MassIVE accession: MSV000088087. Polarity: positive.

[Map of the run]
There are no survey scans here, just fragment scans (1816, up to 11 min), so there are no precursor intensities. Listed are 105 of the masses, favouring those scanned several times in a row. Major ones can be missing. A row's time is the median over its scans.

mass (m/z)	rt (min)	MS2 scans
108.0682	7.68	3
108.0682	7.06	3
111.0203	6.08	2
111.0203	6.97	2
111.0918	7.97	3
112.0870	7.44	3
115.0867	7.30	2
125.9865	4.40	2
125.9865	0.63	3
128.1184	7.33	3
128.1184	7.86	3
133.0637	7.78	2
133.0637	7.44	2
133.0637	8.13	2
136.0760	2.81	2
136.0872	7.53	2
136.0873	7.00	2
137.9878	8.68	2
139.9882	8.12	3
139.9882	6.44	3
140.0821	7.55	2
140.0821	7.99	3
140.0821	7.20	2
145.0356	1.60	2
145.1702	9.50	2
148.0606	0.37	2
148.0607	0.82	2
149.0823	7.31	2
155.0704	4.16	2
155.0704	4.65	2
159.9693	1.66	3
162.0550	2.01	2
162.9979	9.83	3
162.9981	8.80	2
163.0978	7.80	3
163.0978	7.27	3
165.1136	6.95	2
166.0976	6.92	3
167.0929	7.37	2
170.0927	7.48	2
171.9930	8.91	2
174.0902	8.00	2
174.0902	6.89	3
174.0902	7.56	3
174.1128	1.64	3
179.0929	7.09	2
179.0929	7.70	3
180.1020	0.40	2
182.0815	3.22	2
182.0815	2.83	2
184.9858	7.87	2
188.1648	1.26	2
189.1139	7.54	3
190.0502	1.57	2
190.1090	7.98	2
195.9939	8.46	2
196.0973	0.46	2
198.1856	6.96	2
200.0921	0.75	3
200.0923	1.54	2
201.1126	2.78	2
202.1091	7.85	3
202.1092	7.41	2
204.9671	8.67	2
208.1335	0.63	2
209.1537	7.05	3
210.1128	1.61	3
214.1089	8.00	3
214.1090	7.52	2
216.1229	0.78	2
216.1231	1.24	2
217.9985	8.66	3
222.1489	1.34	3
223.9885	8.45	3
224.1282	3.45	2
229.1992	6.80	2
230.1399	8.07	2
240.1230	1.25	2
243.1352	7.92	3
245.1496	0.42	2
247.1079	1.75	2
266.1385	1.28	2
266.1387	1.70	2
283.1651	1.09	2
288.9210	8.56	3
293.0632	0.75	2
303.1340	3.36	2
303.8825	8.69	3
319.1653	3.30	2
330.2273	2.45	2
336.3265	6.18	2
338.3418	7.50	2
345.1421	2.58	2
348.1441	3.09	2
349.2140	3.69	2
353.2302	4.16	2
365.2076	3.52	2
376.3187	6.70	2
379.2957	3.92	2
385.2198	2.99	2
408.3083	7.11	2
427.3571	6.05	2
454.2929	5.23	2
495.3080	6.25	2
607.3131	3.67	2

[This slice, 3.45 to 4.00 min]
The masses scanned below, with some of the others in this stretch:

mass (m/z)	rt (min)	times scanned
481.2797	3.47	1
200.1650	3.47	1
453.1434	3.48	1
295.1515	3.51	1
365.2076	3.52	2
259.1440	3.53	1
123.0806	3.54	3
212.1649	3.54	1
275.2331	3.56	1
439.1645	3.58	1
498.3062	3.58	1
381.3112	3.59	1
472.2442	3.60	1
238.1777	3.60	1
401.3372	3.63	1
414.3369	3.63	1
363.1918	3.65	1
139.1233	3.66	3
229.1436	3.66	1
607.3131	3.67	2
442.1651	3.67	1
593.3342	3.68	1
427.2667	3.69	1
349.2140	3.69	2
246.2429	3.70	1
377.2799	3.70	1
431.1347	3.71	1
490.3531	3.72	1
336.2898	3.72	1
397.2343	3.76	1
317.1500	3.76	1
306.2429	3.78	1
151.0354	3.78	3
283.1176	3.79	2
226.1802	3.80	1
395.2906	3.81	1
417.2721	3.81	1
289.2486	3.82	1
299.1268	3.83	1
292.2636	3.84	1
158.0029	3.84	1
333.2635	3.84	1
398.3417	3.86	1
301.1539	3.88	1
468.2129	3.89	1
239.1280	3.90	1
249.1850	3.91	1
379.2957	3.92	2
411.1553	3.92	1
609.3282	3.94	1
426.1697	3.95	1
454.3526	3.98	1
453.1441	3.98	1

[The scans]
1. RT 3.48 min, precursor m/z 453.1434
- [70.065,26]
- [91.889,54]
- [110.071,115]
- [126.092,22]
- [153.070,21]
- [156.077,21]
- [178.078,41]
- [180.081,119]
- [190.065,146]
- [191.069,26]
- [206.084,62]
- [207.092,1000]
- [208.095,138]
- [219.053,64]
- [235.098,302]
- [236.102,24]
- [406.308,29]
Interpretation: Assigned ions: 235.098 C14H11N4+, 207.092 C14H11N2+, 190.065 C14H8N+, 180.081 C13H10N+. Composition C22H22ClN6O3+; not identified further. Estimated probability 0.93.

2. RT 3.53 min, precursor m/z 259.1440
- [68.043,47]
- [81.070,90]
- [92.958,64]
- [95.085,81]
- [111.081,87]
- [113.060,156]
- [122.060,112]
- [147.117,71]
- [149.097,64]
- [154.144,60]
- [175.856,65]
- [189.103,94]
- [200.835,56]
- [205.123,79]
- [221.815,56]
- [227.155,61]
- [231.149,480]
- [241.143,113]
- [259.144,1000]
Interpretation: Fragments: 231.149 C14H19N2O+, 113.060 C6H9O2+. Tentative composition C15H19N2O2+. Estimated probability 0.61.

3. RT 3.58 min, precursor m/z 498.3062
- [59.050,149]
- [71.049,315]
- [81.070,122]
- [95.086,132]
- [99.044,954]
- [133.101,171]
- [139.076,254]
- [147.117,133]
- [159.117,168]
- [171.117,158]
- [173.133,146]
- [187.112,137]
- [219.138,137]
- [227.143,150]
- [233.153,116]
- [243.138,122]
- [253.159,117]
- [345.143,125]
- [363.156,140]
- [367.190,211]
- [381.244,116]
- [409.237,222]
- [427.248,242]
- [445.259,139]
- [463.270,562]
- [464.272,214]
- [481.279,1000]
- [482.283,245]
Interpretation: Fragment formulas: 481.279 C26H41O8+, 463.270 C26H39O7+, 99.044 C5H7O2+, 71.049 C4H7O+. Likely formula C26H40O8 ([M+NH4]+, ion C26H44NO8+). Estimated probability 0.85.

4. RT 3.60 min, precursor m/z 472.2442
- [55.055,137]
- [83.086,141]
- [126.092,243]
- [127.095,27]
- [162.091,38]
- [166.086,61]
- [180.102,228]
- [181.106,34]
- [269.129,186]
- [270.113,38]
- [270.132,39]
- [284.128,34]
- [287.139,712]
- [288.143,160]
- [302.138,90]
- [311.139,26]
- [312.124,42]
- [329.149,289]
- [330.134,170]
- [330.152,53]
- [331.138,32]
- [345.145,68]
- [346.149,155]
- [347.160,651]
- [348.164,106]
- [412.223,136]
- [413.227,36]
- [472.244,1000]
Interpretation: Assigned product ions: 347.160 C18H23N2O5+, 329.149 C18H21N2O4+, 287.139 C16H19N2O3+, 126.092 C7H12NO+. Likely formula C25H33N3O6 ([M+H]+, ion C25H34N3O6+). Estimated probability 0.92.

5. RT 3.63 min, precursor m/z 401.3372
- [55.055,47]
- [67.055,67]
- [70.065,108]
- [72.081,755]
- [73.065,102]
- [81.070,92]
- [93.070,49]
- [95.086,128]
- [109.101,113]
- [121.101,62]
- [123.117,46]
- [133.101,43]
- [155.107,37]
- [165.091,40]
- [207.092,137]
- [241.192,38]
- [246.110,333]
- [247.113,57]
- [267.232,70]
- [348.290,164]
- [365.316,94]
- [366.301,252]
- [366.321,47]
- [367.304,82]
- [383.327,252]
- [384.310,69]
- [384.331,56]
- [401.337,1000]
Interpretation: Fragment formulas: 366.301 C22H40NO3+, 72.081 C4H10N+. Likely formula C22H44N2O4 ([M+H]+, ion C22H45N2O4+). Estimated probability 0.93.

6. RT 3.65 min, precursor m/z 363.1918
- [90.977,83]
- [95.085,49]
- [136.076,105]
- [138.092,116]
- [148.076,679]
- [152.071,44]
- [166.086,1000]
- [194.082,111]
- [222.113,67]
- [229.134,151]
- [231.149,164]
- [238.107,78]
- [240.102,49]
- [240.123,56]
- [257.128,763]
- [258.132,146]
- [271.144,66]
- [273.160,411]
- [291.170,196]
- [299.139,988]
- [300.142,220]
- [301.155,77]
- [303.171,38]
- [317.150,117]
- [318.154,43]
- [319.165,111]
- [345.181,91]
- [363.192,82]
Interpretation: Assigned ions: 299.139 C17H19N2O3+, 257.128 C15H17N2O2+, 166.086 C9H12NO2+, 148.076 C9H10NO+. Likely formula C19H26N2O5 ([M+H]+, ion C19H27N2O5+). Estimated probability 0.87.

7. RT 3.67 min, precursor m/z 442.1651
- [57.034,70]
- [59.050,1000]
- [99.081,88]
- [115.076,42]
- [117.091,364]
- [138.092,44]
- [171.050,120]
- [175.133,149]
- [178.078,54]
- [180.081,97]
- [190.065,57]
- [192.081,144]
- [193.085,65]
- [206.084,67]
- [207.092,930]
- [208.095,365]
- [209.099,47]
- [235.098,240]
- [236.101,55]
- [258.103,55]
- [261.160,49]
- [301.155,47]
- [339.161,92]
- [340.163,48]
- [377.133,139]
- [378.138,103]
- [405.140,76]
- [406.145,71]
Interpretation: Low-mass fragments fit 117.091 C6H13O2+, 99.081 C6H11O+, 59.050 C3H7O+, 57.034 C3H5O+.

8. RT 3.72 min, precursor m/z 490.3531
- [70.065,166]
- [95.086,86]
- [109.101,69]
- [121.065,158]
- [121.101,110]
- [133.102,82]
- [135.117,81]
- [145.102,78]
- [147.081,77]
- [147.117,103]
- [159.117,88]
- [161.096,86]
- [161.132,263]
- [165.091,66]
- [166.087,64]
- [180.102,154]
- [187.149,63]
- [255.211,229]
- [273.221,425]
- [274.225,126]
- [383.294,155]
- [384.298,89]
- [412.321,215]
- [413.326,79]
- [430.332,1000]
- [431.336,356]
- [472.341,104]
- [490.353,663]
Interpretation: Assigned product ions: 430.332 C27H44NO3+, 273.221 C19H29O+. Likely formula C29H47NO5 ([M+H]+, ion C29H48NO5+). Estimated probability 0.91.
Chance of each structure for C29H47NO5 [M+H]+:
- 0.15 CC(=O)OC1CC(CO)CNC12OC1CC3C4CCC5CC(O)CCC5(C)C4CCC3(C)C1C2C (in silico)
- 0.03 CC(=O)OC1CCC2(C)C(CCC3C2CCC2(C)C3CC3OC4(NCC(CO)CC4O)C(C)C32)C1 (in silico)
- 0.82 none of these

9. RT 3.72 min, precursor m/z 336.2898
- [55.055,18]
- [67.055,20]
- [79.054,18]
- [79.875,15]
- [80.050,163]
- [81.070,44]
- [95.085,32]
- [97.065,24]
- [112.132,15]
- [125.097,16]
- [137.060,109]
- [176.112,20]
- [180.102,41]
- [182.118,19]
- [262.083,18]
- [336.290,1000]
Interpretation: Assigned product ions: 180.102 C10H14NO2+, 137.060 C8H9O2+, 81.070 C6H9+, 80.050 C5H6N+. Likely formula C21H38NO2 ([M]+, ion C21H38NO2+). Estimated probability 0.75.
Chance of each structure for C21H38NO2 [M]+:
- 0.18 OCC(O)CCCCCCCCCCCCCC[n+]1ccccc1 (in silico)
- 0.82 none of these

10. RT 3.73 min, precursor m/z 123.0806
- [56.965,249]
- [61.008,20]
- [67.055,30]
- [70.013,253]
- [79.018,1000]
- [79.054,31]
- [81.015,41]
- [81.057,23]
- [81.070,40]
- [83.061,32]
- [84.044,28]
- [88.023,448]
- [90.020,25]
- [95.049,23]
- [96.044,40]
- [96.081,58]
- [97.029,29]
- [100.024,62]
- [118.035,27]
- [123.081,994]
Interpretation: Likely formula C8H10O ([M+H]+, ion C8H11O+). Estimated probability 0.99.

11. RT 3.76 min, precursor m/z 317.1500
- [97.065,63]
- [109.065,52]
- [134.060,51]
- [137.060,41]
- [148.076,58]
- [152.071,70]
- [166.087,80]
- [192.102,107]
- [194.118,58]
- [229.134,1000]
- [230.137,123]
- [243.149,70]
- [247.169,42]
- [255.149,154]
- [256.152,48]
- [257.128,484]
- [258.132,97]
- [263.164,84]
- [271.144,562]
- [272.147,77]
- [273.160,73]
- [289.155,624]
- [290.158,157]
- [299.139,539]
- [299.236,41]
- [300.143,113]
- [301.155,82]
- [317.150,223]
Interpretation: Fragments: 289.155 C16H21N2O3+, 271.144 C16H19N2O2+, 229.134 C14H17N2O+. Likely formula C17H20N2O4 ([M+H]+, ion C17H21N2O4+). Estimated probability 0.81.
Chance of each structure for C17H20N2O4 [M+H]+:
- 0.11 CCC1=C(C)C(=O)NC1=Cc1[nH]c(C=O)c(CCC(=O)O)c1C (in silico)
- 0.05 CCC1=C(C)C(=Cc2[nH]c(C=O)c(CCC(=O)O)c2C)NC1=O (in silico)
- 0.84 none of these

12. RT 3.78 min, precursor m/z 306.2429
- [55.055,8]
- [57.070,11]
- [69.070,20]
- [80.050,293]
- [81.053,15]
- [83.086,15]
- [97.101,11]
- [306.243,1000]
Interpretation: Fragments: 83.086 C6H11+, 80.050 C5H6N+, 69.070 C5H9+. Composition C19H32NO2+; not identified further. Estimated probability 1.00.

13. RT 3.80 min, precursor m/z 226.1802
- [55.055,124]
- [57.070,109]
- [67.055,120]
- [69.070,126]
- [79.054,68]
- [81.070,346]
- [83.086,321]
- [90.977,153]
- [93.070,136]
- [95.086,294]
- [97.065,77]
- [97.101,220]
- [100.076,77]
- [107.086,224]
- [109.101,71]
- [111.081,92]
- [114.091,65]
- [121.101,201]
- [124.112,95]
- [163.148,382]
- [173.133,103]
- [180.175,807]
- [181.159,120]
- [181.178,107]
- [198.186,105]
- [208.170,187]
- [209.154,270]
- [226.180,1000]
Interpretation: Fragments: 180.175 C12H22N+, 163.148 C12H19+, 81.070 C6H9+. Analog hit: FA 13:1;O2 | [M+H-H2O]+ | delta -0.9840 | +HN -O. Ion formula C13H24NO2+. Most simply O replaced by NH (such as acid to amide), position undetermined. The scaffold is a hypothesis.

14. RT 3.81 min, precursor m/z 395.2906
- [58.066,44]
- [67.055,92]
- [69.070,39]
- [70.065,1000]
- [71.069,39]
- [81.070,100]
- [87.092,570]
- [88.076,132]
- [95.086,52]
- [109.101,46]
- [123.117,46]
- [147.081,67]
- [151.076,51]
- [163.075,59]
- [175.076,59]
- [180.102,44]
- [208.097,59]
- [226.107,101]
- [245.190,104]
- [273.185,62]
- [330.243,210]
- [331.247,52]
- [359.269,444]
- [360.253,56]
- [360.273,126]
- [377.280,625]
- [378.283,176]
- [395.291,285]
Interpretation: Likely formula C22H38N2O4 ([M+H]+, ion C22H39N2O4+). Estimated probability 0.84.

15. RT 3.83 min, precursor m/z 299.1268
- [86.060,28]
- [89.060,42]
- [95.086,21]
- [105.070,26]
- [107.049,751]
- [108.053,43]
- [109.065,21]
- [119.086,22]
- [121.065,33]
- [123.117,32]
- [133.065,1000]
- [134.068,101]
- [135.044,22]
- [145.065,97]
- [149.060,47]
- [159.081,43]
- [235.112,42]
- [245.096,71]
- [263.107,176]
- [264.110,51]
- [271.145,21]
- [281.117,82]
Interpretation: Fragments: 133.065 C9H9O+, 107.049 C7H7O+. Putatively Enterolactone (C18H18O4, [M+H]+): O=C1OCC(Cc2cccc(O)c2)C1Cc1cccc(O)c1

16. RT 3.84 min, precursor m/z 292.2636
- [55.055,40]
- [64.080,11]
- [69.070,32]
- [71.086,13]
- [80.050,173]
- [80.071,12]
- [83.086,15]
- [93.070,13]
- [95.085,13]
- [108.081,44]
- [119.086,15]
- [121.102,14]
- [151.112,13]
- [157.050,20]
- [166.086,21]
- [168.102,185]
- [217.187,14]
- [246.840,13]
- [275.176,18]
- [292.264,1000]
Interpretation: Assigned product ions: 108.081 C7H10N+, 80.050 C5H6N+, 69.070 C5H9+, 55.055 C4H7+. Tentative composition C19H34NO+. Estimated probability 0.65.
Chance of each structure for C19H34NO [M]+:
- 0.11 OCCCCCCCCCCCCCC[n+]1ccccc1 (in silico)
- 0.05 1-pyridin-1-ium-1-yltetradecan-2-ol, CCCCCCCCCCCCC(O)C[n+]1ccccc1
- 0.84 none of these

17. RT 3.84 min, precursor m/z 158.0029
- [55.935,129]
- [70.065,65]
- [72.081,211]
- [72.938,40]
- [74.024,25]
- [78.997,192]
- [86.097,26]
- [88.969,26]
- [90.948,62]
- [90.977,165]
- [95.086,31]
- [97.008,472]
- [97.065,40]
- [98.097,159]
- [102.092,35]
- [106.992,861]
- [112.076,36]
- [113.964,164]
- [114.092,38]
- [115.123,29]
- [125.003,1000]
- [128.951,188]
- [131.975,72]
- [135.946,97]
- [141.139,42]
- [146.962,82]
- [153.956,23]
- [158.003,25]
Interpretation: Unknown.

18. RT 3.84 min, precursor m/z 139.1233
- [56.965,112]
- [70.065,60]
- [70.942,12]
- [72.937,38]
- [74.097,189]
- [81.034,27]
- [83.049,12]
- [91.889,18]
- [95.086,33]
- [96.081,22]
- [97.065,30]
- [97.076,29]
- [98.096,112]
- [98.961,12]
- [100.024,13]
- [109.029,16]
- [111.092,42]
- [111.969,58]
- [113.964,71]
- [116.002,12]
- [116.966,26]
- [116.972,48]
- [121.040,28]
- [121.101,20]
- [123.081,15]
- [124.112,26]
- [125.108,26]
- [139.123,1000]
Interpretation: Neutral losses: C2H4 to 111.092, C3H6 to 97.076. Tentative composition C8H15N2+. This spectrum alone may not be enough to confirm it. Estimated probability 0.73.

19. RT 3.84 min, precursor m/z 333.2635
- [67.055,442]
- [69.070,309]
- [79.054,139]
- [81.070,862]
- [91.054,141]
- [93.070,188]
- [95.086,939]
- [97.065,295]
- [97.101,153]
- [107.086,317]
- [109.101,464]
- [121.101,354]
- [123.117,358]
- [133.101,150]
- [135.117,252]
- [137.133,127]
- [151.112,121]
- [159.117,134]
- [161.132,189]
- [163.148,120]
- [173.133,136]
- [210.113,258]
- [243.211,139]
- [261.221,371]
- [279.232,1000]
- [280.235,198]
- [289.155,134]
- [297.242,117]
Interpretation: Peaks explained: 279.232 C18H31O2+, 95.086 C7H11+. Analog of 13,14-dihydro Prostaglandin F1-alpha (CCCCCC(O)CCC1C(O)CC(O)C1CCCCCCC(=O)O); mass difference -26.0157, -C2H2. That gives C18H36O5 ([M+H]+). The scaffold is a hypothesis.

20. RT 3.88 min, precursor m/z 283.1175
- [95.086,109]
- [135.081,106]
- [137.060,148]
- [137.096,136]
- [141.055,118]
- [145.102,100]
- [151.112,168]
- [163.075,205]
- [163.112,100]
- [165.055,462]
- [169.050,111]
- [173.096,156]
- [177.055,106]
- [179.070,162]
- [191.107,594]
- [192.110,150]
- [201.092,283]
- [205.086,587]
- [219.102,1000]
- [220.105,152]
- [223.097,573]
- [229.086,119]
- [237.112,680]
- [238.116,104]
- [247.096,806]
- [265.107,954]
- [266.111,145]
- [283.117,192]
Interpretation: Fragments: 265.107 C14H17O5+, 247.096 C14H15O4+, 237.112 C13H17O4+, 219.102 C13H15O3+. Likely formula C14H18O6 ([M+H]+, ion C14H19O6+). Estimated probability 0.95.

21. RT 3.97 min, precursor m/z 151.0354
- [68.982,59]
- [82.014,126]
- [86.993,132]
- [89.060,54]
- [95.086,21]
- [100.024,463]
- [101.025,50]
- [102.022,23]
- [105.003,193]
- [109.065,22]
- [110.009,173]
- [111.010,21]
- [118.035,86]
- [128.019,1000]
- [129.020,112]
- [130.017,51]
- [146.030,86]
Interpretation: Likely magnesium adduct ion: MgC5H7N2O2+. Estimated probability 0.79.

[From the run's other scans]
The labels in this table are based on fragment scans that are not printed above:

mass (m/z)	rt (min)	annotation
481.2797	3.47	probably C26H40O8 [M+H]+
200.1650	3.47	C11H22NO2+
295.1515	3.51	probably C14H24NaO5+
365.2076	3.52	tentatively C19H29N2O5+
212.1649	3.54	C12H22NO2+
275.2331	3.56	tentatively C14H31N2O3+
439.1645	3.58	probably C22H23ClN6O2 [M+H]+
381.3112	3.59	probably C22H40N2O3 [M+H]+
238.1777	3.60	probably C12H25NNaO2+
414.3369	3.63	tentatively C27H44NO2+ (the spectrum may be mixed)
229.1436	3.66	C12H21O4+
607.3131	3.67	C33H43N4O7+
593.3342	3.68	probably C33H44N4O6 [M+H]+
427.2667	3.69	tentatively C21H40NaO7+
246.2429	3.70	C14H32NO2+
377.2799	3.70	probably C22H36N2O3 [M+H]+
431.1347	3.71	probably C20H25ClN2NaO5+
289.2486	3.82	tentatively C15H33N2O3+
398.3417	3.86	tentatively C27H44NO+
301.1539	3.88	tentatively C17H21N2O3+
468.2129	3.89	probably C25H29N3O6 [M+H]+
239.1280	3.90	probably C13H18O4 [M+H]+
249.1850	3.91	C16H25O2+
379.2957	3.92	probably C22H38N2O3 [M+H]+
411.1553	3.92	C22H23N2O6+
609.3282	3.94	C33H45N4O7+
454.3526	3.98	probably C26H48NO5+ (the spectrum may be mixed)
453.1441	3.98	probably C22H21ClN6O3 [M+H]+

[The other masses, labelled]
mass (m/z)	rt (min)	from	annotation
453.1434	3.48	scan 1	C22H22ClN6O3+
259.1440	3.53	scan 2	tentatively C15H19N2O2+
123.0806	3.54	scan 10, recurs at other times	probably C8H10O [M+H]+ (perhaps background, or a peak's tail)
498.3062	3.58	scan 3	probably C26H40O8 [M+NH4]+
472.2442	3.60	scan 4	probably C25H33N3O6 [M+H]+
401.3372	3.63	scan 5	probably C22H44N2O4 [M+H]+
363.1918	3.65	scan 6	probably C19H26N2O5 [M+H]+
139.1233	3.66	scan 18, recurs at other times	tentatively C8H15N2+ (perhaps background, or a peak's tail)
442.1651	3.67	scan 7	unlabelled
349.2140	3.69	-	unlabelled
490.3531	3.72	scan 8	probably C29H47NO5 [M+H]+
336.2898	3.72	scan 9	probably C21H38NO2 [M]+
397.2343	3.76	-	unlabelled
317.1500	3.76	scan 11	probably C17H20N2O4 [M+H]+
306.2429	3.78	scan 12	C19H32NO2+
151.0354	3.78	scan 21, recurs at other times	probably a magnesium adduct ion (perhaps background, or a peak's tail)
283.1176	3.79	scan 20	probably C14H18O6 [M+H]+
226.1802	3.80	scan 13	C13H24NO2+
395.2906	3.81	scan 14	probably C22H38N2O4 [M+H]+
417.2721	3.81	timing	probably [M+Na]+ of the molecule that gives 395.2906 (C22H38N2O4)
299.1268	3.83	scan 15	putatively Enterolactone, C18H18O4 [M+H]+
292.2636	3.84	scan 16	tentatively C19H34NO+
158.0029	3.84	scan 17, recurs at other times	unlabelled (perhaps background, or a peak's tail)
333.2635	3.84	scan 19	probably C18H36O5 [M+H]+
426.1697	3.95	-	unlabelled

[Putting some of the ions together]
- At 3.81 min, 2 masses probably come from one molecule, C22H38N2O4: 395.2906 [M+H]+ and 417.2721 [M+Na]+.